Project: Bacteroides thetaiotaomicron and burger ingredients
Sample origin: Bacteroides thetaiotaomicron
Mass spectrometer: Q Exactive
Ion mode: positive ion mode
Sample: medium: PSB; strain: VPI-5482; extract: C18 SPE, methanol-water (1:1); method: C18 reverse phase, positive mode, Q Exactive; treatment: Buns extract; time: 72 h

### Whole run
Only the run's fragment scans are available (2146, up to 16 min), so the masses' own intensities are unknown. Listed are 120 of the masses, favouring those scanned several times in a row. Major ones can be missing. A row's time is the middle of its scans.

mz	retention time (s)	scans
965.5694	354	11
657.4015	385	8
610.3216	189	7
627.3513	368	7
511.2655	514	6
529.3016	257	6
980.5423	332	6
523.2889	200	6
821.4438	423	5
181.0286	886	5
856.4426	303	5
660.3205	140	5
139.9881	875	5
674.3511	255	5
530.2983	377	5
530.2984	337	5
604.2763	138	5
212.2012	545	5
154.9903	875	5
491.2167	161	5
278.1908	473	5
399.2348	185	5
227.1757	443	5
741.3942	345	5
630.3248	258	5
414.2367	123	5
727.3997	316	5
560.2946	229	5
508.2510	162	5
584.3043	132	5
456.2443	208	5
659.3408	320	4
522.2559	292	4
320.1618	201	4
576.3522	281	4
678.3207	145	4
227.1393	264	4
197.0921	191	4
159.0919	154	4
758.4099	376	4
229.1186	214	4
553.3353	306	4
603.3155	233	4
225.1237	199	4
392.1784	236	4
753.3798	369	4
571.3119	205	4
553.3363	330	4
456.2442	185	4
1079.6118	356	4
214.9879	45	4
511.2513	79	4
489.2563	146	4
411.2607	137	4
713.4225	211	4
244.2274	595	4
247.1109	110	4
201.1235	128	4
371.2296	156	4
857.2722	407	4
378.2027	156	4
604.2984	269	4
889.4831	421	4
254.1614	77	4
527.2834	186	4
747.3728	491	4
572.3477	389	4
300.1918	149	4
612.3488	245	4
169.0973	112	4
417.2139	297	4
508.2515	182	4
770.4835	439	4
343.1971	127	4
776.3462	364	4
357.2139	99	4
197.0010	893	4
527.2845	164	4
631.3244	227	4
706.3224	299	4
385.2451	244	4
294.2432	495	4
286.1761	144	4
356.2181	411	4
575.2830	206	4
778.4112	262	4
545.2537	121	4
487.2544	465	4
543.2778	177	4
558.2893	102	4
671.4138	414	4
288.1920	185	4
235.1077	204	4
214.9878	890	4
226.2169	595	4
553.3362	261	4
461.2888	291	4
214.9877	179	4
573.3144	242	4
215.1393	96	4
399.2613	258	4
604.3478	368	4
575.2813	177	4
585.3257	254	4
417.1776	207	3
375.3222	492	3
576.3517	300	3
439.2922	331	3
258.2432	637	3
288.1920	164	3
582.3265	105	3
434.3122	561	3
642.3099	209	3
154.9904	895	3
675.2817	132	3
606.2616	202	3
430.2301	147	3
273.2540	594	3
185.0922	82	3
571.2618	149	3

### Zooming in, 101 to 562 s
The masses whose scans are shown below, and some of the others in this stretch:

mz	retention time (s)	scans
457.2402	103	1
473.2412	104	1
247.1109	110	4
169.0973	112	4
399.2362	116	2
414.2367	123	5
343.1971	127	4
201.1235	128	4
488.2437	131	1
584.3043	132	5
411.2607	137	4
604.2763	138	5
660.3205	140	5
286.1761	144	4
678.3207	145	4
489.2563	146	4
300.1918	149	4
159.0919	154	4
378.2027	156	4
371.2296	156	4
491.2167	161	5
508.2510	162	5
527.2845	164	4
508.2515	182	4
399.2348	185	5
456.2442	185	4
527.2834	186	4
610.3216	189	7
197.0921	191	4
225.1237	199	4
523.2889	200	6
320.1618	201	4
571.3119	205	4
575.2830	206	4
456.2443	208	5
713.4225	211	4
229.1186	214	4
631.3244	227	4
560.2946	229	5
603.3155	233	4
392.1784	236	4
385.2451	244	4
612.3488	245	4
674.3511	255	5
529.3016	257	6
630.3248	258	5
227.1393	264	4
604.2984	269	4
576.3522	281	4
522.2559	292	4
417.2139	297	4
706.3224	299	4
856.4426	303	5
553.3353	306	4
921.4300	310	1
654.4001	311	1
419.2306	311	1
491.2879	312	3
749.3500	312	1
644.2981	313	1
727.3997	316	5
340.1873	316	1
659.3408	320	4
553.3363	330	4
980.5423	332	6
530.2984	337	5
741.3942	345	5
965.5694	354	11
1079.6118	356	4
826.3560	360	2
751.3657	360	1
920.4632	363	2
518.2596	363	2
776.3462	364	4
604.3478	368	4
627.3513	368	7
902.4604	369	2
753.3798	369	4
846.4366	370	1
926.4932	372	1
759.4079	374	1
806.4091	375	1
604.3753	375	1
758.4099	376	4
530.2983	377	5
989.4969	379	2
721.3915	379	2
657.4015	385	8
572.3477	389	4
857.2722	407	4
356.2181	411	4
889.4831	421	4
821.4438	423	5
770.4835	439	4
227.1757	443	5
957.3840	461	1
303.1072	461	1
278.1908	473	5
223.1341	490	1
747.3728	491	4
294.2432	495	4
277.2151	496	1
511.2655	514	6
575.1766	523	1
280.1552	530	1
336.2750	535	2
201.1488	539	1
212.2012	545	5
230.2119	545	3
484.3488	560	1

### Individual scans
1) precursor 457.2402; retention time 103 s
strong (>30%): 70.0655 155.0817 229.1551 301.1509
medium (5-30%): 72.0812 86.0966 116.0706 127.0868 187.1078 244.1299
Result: Small ions: 155.0817 C7H11N2O2+, 127.0868 C6H11N2O+, 116.0706 C5H10NO2+, 86.0966 C5H12N+, 72.0812 C4H10N+, 70.0655 C4H8N+. No confident formula. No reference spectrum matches.

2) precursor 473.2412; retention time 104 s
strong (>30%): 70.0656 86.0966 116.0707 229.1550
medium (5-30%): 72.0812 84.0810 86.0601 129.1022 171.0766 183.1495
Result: Small ions: 171.0766 C7H11N2O3+, 129.1022 C6H13N2O+, 116.0707 C5H10NO2+, 86.0966 C5H12N+, 86.0601 C4H8NO+, 84.0810 C5H10N+, 72.0812 C4H10N+, 70.0656 C4H8N+. No confident formula. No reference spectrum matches.

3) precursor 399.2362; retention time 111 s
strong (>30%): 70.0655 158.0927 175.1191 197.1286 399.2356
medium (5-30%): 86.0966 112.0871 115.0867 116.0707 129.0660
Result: Level 2: Pyroglutamylisoleucylarginine | C17H30N6O5 | [M+H]+ | CCC(C)C(NC(=O)C1CCC(=O)N1)C(=O)NC(CCCN=C(N)N)C(=O)O Stereochemistry is not determined.
Peak formulas, by exact mass: 70.0655 C4H8N+; 86.0966 C5H12N+; 112.0871 C5H10N3+; 115.0867 C5H11N2O+; 116.0707 C5H10NO2+; 129.0660 C5H9N2O2+; 158.0927 C6H12N3O2+; 175.1191 C6H15N4O2+; 197.1286 C10H17N2O2+; 399.2356 precursor

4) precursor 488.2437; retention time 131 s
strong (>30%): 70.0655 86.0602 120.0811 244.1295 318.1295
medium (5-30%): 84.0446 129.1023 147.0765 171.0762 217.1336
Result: Small ions: 171.0762 C7H11N2O3+, 147.0765 C5H11N2O3+, 129.1023 C6H13N2O+, 120.0811 C8H10N+, 86.0602 C4H8NO+, 84.0446 C4H6NO+, 70.0655 C4H8N+. Formula candidates: C22H38N3O7S+ 0.17. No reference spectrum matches.

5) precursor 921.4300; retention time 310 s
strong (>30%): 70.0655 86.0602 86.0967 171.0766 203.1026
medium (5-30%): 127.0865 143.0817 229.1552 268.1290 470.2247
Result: Small ions: 171.0766 C7H11N2O3+, 143.0817 C6H11N2O2+, 127.0865 C6H11N2O+, 86.0967 C5H12N+, 86.0602 C4H8NO+, 70.0655 C4H8N+. No confident formula. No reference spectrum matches.

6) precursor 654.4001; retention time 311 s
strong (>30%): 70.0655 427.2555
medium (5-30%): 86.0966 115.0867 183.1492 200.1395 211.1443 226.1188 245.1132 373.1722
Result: Small ions: 115.0867 C5H11N2O+, 86.0966 C5H12N+, 70.0655 C4H8N+. No confident formula. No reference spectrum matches.

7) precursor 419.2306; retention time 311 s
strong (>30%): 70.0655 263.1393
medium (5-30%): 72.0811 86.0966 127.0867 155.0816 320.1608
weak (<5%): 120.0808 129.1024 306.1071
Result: Best ion formula, uncertain: C21H31N4O5+. Another ion of the same compound would help confirm this. Estimated probability 0.52.
Peak formulas, by exact mass: 70.0655 C4H8N+; 72.0811 C4H10N+; 86.0966 C5H12N+; 120.0808 C8H10N+; 127.0867 C6H11N2O+; 129.1024 C6H13N2O+; 155.0816 C7H11N2O2+; 263.1393 C14H19N2O3+; 320.1608 C16H22N3O4+ (loss of C5H9NO)

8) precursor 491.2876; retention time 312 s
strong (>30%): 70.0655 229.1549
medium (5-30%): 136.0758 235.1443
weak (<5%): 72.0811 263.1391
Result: Best ion formula, uncertain: C25H39N4O6+. Estimated probability 0.89.
Peak formulas, by exact mass: 70.0655 C4H8N+; 136.0758 C8H10NO+; 229.1549 C11H21N2O3+; 235.1443 C13H19N2O2+

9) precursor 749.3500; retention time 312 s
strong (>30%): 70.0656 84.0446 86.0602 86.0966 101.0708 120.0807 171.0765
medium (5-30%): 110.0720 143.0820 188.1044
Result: Best ion formula, uncertain: C33H49N8O12+. Estimated probability 0.50.
Peak formulas, by exact mass: 70.0656 C4H8N+; 84.0446 C4H6NO+; 86.0602 C4H8NO+; 86.0966 C5H12N+; 101.0708 C4H9N2O+; 110.0720 C5H8N3+; 120.0807 C8H10N+; 143.0820 C6H11N2O2+; 171.0765 C7H11N2O3+

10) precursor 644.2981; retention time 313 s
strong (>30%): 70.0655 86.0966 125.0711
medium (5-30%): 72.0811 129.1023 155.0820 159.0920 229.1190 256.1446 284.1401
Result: Small ions: 159.0920 C10H11N2+, 155.0820 C7H11N2O2+, 129.1023 C6H13N2O+, 125.0711 C6H9N2O+, 86.0966 C5H12N+, 72.0811 C4H10N+, 70.0655 C4H8N+. Formula candidates: C36H42N3O8+ 0.08. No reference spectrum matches.

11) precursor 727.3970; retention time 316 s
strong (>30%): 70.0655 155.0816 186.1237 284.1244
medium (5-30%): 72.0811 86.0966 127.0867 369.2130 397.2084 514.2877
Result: Best ion formula, uncertain: C32H55N8O11+. Estimated probability 0.64.
Peak formulas, by exact mass: 70.0655 C4H8N+; 72.0811 C4H10N+; 86.0966 C5H12N+; 127.0867 C6H11N2O+; 155.0816 C7H11N2O2+; 186.1237 C8H16N3O2+; 284.1244 C12H18N3O5+; 514.2877 C23H40N5O8+

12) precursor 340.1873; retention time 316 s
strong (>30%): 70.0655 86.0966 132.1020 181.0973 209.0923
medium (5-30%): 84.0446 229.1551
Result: Tentatively CCC(C)C(NC(=O)C1CCC(=O)N1)C(=O)N1CCCC1C(=O)O or a related isomer (C16H25N3O5, [M+H]+). Estimated probability 0.51.
Peak formulas, by exact mass: 70.0655 C4H8N+; 84.0446 C4H6NO+; 86.0966 C5H12N+; 132.1020 C6H14NO2+; 181.0973 C9H13N2O2+; 209.0923 C10H13N2O3+; 229.1551 C11H21N2O3+
Structure candidates for C16H25N3O5 [M+H]+, most likely first: 0.06 CCC(C)C(NC(=O)C1CCC(=O)N1)C(=O)N1CCCC1C(=O)O; 0.03 CC(C)CC(NC(=O)C1CCCN1C(=O)C1CCC(=O)N1)C(=O)O (in silico); 0.03 CCC(C)C(NC(=O)C1CCCN1C(=O)C1CCC(=O)N1)C(=O)O (in silico); 0.88 other

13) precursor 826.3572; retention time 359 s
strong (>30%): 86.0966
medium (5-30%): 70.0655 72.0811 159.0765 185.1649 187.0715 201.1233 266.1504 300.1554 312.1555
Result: Small ions: 159.0765 C6H11N2O3+, 86.0966 C5H12N+, 72.0811 C4H10N+, 70.0655 C4H8N+. No confident formula. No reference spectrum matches.

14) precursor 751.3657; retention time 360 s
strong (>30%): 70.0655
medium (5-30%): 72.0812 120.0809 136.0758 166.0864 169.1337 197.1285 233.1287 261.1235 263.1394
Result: Tentatively CC(C)C(NC(=O)C1CCCN1C(=O)C(N)Cc1ccc(O)cc1)C(=O)NC(CCC(=O)O)C(=O)N1CCCC1C(=O)NC(Cc1ccccc1)C(=O)O or a related isomer (C38H50N6O10, [M+H]+). Estimated probability 0.63.
Peak formulas, by exact mass: 70.0655 C4H8N+; 72.0812 C4H10N+; 120.0809 C8H10N+; 136.0758 C8H10NO+; 166.0864 C9H12NO2+; 169.1337 C9H17N2O+; 197.1285 C10H17N2O2+; 233.1287 C13H17N2O2+; 261.1235 C14H17N2O3+; 263.1394 C14H19N2O3+

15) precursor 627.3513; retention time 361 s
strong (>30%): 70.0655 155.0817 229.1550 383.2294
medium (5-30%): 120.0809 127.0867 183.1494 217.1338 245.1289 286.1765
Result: [M+H]+ of C32H46N6O7; probably Isoleucine, L-prolyl-phenylalanyl-prolylglycyl-prolyl-, CCC(C)C(NC(=O)C1CCCN1C(=O)CNC(=O)C1CCCN1C(=O)C(Cc1ccccc1)NC(=O)C1CCCN1)C(=O)O or a near isomer. Estimated probability 0.74.
Peak formulas, by exact mass: 70.0655 C4H8N+; 120.0809 C8H10N+; 127.0867 C6H11N2O+; 155.0817 C7H11N2O2+; 183.1494 C10H19N2O+; 217.1338 C13H17N2O+; 229.1550 C11H21N2O3+; 245.1289 C14H17N2O2+; 286.1765 C13H24N3O4+; 383.2294 C18H31N4O5+

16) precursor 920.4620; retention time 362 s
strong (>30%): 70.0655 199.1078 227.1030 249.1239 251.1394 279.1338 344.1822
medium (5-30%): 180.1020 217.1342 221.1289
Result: Small ions: 70.0655 C4H8N+. No confident formula. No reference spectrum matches.

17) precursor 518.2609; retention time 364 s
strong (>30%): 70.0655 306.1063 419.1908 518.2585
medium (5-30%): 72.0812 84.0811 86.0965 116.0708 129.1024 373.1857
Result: C23H37N5NaO7+; most likely C23H37N5O7 as [M+Na]+. No structure assigned. Estimated probability 0.78. Class: Polypeptides. Another ion of the same compound would help confirm this.
Peak formulas, by exact mass: 70.0655 C4H8N+; 72.0812 C4H10N+; 84.0811 C5H10N+; 86.0965 C5H12N+; 116.0708 C5H10NO2+; 129.1024 C6H13N2O+; 306.1063 C12H17N3NaO5+; 373.1857 C17H26N4NaO4+; 419.1908 C18H28N4NaO6+ (loss of C5H9NO); 518.2585 precursor

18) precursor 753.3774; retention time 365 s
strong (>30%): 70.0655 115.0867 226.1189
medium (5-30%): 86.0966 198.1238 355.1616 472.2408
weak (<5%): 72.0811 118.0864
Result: C33H53N8O12+; most likely C33H52N8O12 as [M+H]+. No structure assigned. Estimated probability 0.78.
Peak formulas, by exact mass: 70.0655 C4H8N+; 86.0966 C5H12N+; 115.0867 C5H11N2O+; 198.1238 C9H16N3O2+; 226.1189 C10H16N3O3+
Structure candidates for C33H52N8O12 [M+H]+, most likely first: 0.06 CC(C)CC(NC(=O)CNC(=O)C1CCC(=O)N1)C(=O)N1CCCC1C(=O)NC(CCC(N)=O)C(=O)NC(CCC(=O)O)C(=O)NC(C(=O)O)C(C)C (in silico); 0.04 CCC(C)C(NC(=O)CNC(=O)C1CCC(=O)N1)C(=O)N1CCCC1C(=O)NC(CCC(N)=O)C(=O)NC(CCC(=O)O)C(=O)NC(C(=O)O)C(C)C (in silico); 0.90 other

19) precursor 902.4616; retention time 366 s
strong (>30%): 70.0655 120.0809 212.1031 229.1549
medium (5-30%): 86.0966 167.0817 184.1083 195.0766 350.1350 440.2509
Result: Tentatively CCC(C)C(NC(=O)C1CCCN1C(=O)C(CC(N)=O)NC(=O)C1CCCN1C(=O)C(NC(=O)C(CC(=O)O)NC(=O)C(CO)NC(=O)C(N)Cc1ccccc1)C(C)CC)C(=O)O or a related isomer (C42H63N9O13, [M+H]+). Estimated probability 0.51.
Peak formulas, by exact mass: 70.0655 C4H8N+; 86.0966 C5H12N+; 120.0809 C8H10N+; 167.0817 C8H11N2O2+; 184.1083 C8H14N3O2+; 195.0766 C9H11N2O3+; 212.1031 C9H14N3O3+; 229.1549 C11H21N2O3+
Structure candidates for C42H63N9O13 [M+H]+, most likely first: 0.28 CCC(C)C(NC(=O)C1CCCN1C(=O)C(CC(N)=O)NC(=O)C1CCCN1C(=O)C(NC(=O)C(CC(=O)O)NC(=O)C(CO)NC(=O)C(N)Cc1ccccc1)C(C)CC)C(=O)O; 0.03 CCC(C)C(NC(=O)C(CC(=O)O)NC(=O)C(CO)NC(=O)C(N)Cc1ccccc1)C(=O)N1CCCC1C(=O)NC(CC(N)=O)C(=O)N1CCCC1C(=O)NC(CC(C)C)C(=O)O (in silico); 0.69 other

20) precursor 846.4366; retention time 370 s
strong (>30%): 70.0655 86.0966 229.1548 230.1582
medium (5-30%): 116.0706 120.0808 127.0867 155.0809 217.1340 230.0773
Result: Best ion formula, uncertain: C39H60N9O12+. A better scan would help confirm this. Estimated probability 0.72.
Peak formulas, by exact mass: 70.0655 C4H8N+; 86.0966 C5H12N+; 116.0706 C5H10NO2+; 120.0808 C8H10N+; 127.0867 C6H11N2O+; 155.0809 C7H11N2O2+; 217.1340 C13H17N2O+; 229.1548 C11H21N2O3+; 230.0773 C8H12N3O5+

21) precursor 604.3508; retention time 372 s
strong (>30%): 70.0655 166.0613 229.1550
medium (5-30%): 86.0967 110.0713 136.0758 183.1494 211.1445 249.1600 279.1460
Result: Small ions: 136.0758 C8H10NO+, 110.0713 C5H8N3+, 86.0967 C5H12N+, 70.0655 C4H8N+. No confident formula. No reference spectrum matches.

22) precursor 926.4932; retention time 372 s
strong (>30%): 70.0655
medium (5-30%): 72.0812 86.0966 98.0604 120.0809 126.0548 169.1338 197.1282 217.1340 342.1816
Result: Small ions: 169.1338 C9H17N2O+, 126.0548 C6H8NO2+, 120.0809 C8H10N+, 98.0604 C5H8NO+, 86.0966 C5H12N+, 72.0812 C4H10N+, 70.0655 C4H8N+. No confident formula. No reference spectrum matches.

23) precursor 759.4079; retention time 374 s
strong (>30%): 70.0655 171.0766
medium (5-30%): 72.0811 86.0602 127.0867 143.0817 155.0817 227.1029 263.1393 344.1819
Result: Small ions: 171.0766 C7H11N2O3+, 155.0817 C7H11N2O2+, 143.0817 C6H11N2O2+, 127.0867 C6H11N2O+, 86.0602 C4H8NO+, 72.0811 C4H10N+, 70.0655 C4H8N+. Formula candidates: C40H59N2O12+ 0.12. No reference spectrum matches.

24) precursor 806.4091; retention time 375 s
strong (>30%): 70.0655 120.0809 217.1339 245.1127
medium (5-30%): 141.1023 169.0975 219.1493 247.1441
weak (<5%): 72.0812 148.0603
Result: [M+H]+ of C41H55N7O10; probably CC(NC(=O)C(NC(=O)C(N)Cc1ccccc1)C(C)C)C(=O)N1CCCC1C(=O)NC(Cc1ccccc1)C(=O)N1CCCC1C(=O)NC(CCC(=O)O)C(=O)O or a near isomer. Estimated probability 0.74.
Peak formulas, by exact mass: 70.0655 C4H8N+; 72.0812 C4H10N+; 120.0809 C8H10N+; 141.1023 C7H13N2O+; 169.0975 C8H13N2O2+; 217.1339 C13H17N2O+; 219.1493 C13H19N2O+; 245.1127 C10H17N2O5+; 247.1441 C14H19N2O2+

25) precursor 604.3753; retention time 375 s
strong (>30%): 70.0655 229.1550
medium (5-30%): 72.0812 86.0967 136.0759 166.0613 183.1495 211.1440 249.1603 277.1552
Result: Small ions: 136.0759 C8H10NO+, 86.0967 C5H12N+, 72.0812 C4H10N+, 70.0655 C4H8N+. Formula candidates: C36H50N3O5+ 0.26. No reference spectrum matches.

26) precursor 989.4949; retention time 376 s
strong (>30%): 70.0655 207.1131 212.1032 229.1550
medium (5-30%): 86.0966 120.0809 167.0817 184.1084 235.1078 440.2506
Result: Best ion formula, uncertain: C45H69N10O15+. Estimated probability 0.81.
Peak formulas, by exact mass: 70.0655 C4H8N+; 86.0966 C5H12N+; 120.0809 C8H10N+; 167.0817 C8H11N2O2+; 184.1084 C8H14N3O2+; 207.1131 C11H15N2O2+; 212.1032 C9H14N3O3+; 229.1550 C11H21N2O3+; 235.1078 C12H15N2O3+

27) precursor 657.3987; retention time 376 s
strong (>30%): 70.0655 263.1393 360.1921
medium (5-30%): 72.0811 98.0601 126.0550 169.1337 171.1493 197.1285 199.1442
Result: Tentatively CC(C)C(N)C(=O)NC(C(=O)NC(C(=O)N1CCCC1C(=O)N1CCCC1C(=O)NC(Cc1ccccc1)C(=O)O)C(C)C)C(C)C or a related isomer (C34H52N6O7, [M+H]+). Estimated probability 0.68.
Peak formulas, by exact mass: 70.0655 C4H8N+; 72.0811 C4H10N+; 98.0601 C5H8NO+; 126.0550 C6H8NO2+; 169.1337 C9H17N2O+; 171.1493 C9H19N2O+; 197.1285 C10H17N2O2+; 199.1442 C10H19N2O2+; 263.1393 C14H19N2O3+; 360.1921 C19H26N3O4+

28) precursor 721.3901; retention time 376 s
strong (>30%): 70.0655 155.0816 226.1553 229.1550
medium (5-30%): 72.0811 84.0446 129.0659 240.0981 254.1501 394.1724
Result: Best ion formula, uncertain: C33H53N8O10+. Estimated probability 0.63.
Peak formulas, by exact mass: 70.0655 C4H8N+; 72.0811 C4H10N+; 84.0446 C4H6NO+; 129.0659 C5H9N2O2+; 155.0816 C7H11N2O2+; 226.1553 C11H20N3O2+; 229.1550 C11H21N2O3+; 240.0981 C10H14N3O4+; 254.1501 C12H20N3O3+

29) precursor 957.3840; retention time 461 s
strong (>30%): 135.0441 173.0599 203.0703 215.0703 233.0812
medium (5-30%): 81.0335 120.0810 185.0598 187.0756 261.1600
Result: Small ions: 120.0810 C8H10N+, 81.0335 C5H5O+. No confident formula. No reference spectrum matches.

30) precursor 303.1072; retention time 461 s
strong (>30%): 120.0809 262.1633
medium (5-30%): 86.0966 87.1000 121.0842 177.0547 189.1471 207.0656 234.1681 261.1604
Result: Small ions: 120.0809 C8H10N+, 86.0966 C5H12N+. No confident formula. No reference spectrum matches.

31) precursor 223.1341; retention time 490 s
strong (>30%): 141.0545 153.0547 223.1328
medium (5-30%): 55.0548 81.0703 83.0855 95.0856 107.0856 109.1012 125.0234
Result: Small ions: 153.0547 C8H9O3+, 141.0545 C7H9O3+, 125.0234 C6H5O3+, 109.1012 C8H13+, 107.0856 C8H11+, 95.0856 C7H11+, 83.0855 C6H11+, 81.0703 C6H9+, 55.0548 C4H7+. No confident formula. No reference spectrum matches.

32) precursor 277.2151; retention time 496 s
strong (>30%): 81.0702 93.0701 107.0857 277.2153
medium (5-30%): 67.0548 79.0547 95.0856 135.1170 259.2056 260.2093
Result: Precursor loses H2O to 259.2056. Small ions: 135.1170 C10H15+, 107.0857 C8H11+, 95.0856 C7H11+, 93.0701 C7H9+, 81.0702 C6H9+, 79.0547 C6H7+, 67.0548 C5H7+. No confident formula. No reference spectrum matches.

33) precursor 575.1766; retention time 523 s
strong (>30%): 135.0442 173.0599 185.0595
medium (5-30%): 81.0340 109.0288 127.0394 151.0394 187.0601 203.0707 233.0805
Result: Ion formula C28H31O13+; adduct and structure open. Estimated probability 0.93.
Peak formulas, by exact mass: 81.0340 C5H5O+; 109.0288 C6H5O2+; 127.0394 C6H7O3+; 135.0442 C8H7O2+; 151.0394 C8H7O3+; 173.0599 C11H9O2+; 185.0595 C12H9O2+; 187.0601 C8H11O5+; 203.0707 C12H11O3+; 233.0805 C13H13O4+

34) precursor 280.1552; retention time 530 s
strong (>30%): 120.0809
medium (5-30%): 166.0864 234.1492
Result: Ion formula C15H22NO4+; adduct and structure open. Estimated probability 1.00.
Peak formulas, by exact mass: 120.0809 C8H10N+; 166.0864 C9H12NO2+; 234.1492 C14H20NO2+ (loss of CH2O2)

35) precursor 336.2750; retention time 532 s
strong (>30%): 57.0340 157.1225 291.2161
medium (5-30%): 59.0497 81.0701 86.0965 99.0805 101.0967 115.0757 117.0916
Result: Ion formula C17H38NO5+; adduct and structure open. Estimated probability 0.95.
Peak formulas, by exact mass: 57.0340 C3H5O+; 59.0497 C3H7O+; 81.0701 C6H9+; 99.0805 C6H11O+; 101.0967 C6H13O+; 115.0757 C6H11O2+; 117.0916 C6H13O2+; 157.1225 C9H17O2+; 291.2161 C15H31O5+ (loss of C2H7N)

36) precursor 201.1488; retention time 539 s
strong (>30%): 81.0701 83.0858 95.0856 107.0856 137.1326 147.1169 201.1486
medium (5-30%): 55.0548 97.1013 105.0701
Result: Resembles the [M+H-H2O]+ spectrum of Brassylic acid (O=C(O)CCCCCCCCCCCC(=O)O, m/z 227.1642); the precursor differs by -C2H2. 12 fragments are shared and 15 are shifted. Ion formula C11H21O3+. The link is tentative.
Peak formulas, by exact mass: 55.0548 C4H7+; 81.0701 C6H9+; 83.0858 C6H11+; 95.0856 C7H11+; 97.1013 C7H13+; 105.0701 C8H9+; 107.0856 C8H11+; 137.1326 C10H17+ (loss of CH2O2 + H2O); 147.1169 C11H15+ (loss of 3 H2O); 201.1486 precursor

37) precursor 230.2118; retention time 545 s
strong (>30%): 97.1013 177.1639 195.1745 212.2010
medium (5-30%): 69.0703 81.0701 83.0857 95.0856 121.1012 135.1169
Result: C13H28NO2+; most likely C13H27NO2 as [M+H]+. No structure assigned. Estimated probability 0.81. Class: Fatty Acyls.
Peak formulas, by exact mass: 69.0703 C5H9+; 81.0701 C6H9+; 83.0857 C6H11+; 95.0856 C7H11+; 97.1013 C7H13+; 121.1012 C9H13+; 135.1169 C10H15+; 177.1639 C13H21+ (loss of 2 H2O + NH3); 195.1745 C13H23O+ (loss of H2O + NH3); 212.2010 C13H26NO+ (loss of H2O)
Structure candidates for C13H27NO2 [M+H]+, most likely first: 0.07 NC(=O)CCCCCCCCCCCCO (in silico); 0.05 13-amino-tridecanoic acid, NCCCCCCCCCCCCC(=O)O; 0.05 12-aminotridecanoic acid, CC(N)CCCCCCCCCCC(=O)O; 0.83 other

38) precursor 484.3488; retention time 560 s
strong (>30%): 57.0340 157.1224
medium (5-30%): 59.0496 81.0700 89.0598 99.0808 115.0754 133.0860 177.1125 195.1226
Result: C23H50NO9+; most likely C23H46O9 as [M+NH4]+. No structure assigned. Estimated probability 0.96.
Peak formulas, by exact mass: 57.0340 C3H5O+; 59.0496 C3H7O+; 81.0700 C6H9+; 89.0598 C4H9O2+; 99.0808 C6H11O+; 115.0754 C6H11O2+; 133.0860 C6H13O3+; 157.1224 C9H17O2+; 177.1125 C8H17O4+; 195.1226 C8H19O5+
Structure candidates for C23H46O9 [M+NH4]+, most likely first: 0.15 C=CCOCC(C)OCC(C)OCC(C)OCC(C)OCCOCCOCCOCCO (in silico); 0.85 other

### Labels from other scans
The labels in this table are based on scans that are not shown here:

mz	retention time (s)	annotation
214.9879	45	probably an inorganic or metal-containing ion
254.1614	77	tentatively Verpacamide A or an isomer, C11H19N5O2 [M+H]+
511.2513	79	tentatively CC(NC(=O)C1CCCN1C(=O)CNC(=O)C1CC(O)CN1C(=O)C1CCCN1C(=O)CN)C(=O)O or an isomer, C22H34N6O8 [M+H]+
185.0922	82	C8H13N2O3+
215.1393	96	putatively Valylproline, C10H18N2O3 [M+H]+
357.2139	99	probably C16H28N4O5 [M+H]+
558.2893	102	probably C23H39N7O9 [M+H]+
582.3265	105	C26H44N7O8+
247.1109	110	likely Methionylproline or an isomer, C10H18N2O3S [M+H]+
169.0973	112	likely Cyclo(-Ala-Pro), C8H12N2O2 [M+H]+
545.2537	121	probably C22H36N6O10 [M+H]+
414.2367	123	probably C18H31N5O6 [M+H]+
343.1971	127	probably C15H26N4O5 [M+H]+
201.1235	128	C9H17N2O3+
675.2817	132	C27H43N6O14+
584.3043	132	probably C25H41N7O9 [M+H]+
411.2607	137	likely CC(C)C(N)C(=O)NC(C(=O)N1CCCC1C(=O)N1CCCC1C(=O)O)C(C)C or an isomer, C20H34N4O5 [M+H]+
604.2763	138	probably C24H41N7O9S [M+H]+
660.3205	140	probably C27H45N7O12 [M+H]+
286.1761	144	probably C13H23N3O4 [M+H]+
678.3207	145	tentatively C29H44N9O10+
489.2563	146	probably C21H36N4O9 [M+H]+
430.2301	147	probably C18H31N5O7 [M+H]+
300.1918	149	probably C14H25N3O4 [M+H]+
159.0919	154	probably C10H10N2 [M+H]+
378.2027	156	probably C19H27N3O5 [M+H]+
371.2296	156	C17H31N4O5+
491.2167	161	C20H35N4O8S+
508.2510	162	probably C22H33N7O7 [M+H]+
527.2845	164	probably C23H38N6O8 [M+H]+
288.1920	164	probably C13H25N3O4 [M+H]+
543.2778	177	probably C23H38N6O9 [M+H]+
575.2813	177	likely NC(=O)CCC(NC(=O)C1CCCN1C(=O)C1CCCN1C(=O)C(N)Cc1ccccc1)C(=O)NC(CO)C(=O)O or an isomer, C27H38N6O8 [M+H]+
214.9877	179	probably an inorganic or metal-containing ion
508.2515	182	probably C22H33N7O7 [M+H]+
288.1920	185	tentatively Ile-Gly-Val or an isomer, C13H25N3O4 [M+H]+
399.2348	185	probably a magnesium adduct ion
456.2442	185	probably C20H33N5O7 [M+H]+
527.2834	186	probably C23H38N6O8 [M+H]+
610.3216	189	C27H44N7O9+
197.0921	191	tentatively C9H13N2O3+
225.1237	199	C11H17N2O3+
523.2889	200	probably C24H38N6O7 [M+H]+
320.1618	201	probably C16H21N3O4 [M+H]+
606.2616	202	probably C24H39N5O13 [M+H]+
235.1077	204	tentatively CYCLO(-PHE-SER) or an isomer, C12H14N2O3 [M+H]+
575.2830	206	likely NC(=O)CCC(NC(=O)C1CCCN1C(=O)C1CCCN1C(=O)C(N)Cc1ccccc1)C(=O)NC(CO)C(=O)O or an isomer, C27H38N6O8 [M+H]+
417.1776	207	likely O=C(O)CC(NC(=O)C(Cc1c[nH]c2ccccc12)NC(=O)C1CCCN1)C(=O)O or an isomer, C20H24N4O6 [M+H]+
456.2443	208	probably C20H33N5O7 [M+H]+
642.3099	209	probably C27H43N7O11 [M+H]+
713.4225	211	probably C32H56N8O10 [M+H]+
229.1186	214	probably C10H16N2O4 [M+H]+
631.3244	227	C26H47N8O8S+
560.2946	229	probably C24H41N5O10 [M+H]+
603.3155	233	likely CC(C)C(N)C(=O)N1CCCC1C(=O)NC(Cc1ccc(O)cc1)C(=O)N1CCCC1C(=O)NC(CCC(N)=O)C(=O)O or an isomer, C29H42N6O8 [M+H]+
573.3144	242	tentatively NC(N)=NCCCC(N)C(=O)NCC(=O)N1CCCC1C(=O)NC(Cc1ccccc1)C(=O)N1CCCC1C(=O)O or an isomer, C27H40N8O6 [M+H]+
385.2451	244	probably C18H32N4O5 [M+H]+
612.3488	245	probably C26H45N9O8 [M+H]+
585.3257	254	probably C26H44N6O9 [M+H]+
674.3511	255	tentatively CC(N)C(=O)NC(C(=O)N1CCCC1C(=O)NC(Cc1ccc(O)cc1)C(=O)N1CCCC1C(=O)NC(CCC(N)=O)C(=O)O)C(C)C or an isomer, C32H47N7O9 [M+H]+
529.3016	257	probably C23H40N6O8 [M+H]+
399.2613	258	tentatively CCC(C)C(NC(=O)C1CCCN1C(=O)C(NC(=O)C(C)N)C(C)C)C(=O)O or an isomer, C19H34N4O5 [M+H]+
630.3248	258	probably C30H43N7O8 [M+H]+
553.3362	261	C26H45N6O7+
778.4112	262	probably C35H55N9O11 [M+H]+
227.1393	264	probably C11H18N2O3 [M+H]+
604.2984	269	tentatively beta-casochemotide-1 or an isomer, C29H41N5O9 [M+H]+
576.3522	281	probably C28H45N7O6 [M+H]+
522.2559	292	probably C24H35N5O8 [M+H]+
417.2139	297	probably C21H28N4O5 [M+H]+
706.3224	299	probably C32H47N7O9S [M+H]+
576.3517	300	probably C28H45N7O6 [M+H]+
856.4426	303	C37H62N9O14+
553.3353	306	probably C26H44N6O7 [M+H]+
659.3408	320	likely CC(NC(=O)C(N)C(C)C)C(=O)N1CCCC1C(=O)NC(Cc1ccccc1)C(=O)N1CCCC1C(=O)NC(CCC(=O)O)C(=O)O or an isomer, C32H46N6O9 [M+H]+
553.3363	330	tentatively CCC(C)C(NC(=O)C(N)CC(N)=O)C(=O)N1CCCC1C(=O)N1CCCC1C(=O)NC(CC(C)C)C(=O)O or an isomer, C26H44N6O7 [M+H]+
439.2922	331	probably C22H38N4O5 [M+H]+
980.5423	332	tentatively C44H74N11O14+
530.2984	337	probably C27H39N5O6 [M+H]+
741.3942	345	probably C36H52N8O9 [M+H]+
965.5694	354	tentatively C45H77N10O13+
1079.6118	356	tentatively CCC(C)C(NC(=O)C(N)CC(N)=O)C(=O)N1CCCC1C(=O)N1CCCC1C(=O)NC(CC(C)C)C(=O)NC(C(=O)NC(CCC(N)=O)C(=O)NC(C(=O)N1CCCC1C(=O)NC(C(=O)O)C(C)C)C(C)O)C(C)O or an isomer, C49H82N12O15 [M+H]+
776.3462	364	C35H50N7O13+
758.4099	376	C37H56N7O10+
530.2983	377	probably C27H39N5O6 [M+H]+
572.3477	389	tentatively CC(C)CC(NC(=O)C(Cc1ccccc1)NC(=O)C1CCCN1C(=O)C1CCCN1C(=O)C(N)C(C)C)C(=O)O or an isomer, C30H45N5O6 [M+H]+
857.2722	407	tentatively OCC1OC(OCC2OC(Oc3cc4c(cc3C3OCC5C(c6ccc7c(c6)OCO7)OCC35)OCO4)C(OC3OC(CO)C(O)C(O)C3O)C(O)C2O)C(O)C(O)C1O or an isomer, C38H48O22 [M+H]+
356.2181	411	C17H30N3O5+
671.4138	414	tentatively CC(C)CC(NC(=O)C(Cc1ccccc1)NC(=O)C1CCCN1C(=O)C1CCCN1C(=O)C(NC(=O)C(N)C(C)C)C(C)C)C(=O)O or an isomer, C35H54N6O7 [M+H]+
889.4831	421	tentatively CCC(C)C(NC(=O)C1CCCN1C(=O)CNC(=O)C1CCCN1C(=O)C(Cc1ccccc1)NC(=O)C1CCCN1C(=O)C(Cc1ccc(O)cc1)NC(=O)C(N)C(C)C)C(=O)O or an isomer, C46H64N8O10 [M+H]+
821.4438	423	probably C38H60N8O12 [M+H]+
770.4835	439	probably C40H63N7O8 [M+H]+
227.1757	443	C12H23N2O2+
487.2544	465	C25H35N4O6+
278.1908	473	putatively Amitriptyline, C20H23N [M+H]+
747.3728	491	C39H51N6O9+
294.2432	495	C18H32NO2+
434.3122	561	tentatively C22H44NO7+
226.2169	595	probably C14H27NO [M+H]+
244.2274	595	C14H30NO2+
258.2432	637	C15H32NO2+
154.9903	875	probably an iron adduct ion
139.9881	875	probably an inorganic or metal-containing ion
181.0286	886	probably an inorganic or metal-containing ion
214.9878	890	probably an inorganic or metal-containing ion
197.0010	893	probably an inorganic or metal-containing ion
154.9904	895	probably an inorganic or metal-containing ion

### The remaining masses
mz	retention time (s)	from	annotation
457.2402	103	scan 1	unknown
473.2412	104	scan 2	unknown
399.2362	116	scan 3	putatively Pyroglutamylisoleucylarginine or an isomer, C17H30N6O5 [M+H]+
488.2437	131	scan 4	unknown
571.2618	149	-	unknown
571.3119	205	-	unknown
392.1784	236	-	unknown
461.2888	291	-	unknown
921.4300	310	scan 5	unknown
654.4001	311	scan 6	unknown
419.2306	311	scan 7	tentatively C21H31N4O5+
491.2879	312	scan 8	tentatively C25H39N4O6+
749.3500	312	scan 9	tentatively C33H49N8O12+
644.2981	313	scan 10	unknown
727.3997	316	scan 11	tentatively C32H55N8O11+
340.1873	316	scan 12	tentatively CCC(C)C(NC(=O)C1CCC(=O)N1)C(=O)N1CCCC1C(=O)O or an isomer, C16H25N3O5 [M+H]+
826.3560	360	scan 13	unknown
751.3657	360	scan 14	tentatively CC(C)C(NC(=O)C1CCCN1C(=O)C(N)Cc1ccc(O)cc1)C(=O)NC(CCC(=O)O)C(=O)N1CCCC1C(=O)NC(Cc1ccccc1)C(=O)O or an isomer, C38H50N6O10 [M+H]+
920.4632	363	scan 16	unknown
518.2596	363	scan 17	probably C23H37N5O7 [M+Na]+
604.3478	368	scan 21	unknown
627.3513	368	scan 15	likely Isoleucine, L-prolyl-phenylalanyl-prolylglycyl-prolyl- or an isomer, C32H46N6O7 [M+H]+
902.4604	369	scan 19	tentatively CCC(C)C(NC(=O)C1CCCN1C(=O)C(CC(N)=O)NC(=O)C1CCCN1C(=O)C(NC(=O)C(CC(=O)O)NC(=O)C(CO)NC(=O)C(N)Cc1ccccc1)C(C)CC)C(=O)O or an isomer, C42H63N9O13 [M+H]+
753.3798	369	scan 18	probably C33H52N8O12 [M+H]+
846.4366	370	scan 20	tentatively C39H60N9O12+
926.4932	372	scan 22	unknown
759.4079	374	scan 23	unknown
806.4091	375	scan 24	likely CC(NC(=O)C(NC(=O)C(N)Cc1ccccc1)C(C)C)C(=O)N1CCCC1C(=O)NC(Cc1ccccc1)C(=O)N1CCCC1C(=O)NC(CCC(=O)O)C(=O)O or an isomer, C41H55N7O10 [M+H]+
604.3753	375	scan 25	unknown
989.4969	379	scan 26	tentatively C45H69N10O15+
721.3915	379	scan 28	tentatively C33H53N8O10+
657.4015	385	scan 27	tentatively CC(C)C(N)C(=O)NC(C(=O)NC(C(=O)N1CCCC1C(=O)N1CCCC1C(=O)NC(Cc1ccccc1)C(=O)O)C(C)C)C(C)C or an isomer, C34H52N6O7 [M+H]+
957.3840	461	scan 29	unknown
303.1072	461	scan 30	unknown
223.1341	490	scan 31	unknown
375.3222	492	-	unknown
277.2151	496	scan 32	unknown
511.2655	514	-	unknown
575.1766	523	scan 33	C28H31O13+
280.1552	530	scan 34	C15H22NO4+
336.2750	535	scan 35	C17H38NO5+
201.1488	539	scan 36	C11H21O3+
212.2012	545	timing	probably [M+H-H2O]+ of the molecule that gives 230.2119 (C13H27NO2)
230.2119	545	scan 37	probably C13H27NO2 [M+H]+
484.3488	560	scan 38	probably C23H46O9 [M+NH4]+
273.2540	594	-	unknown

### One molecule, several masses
- At 545 s, 2 masses probably come from one molecule, C13H27NO2: 230.2119 [M+H]+ and 212.2012 [M+H-H2O]+.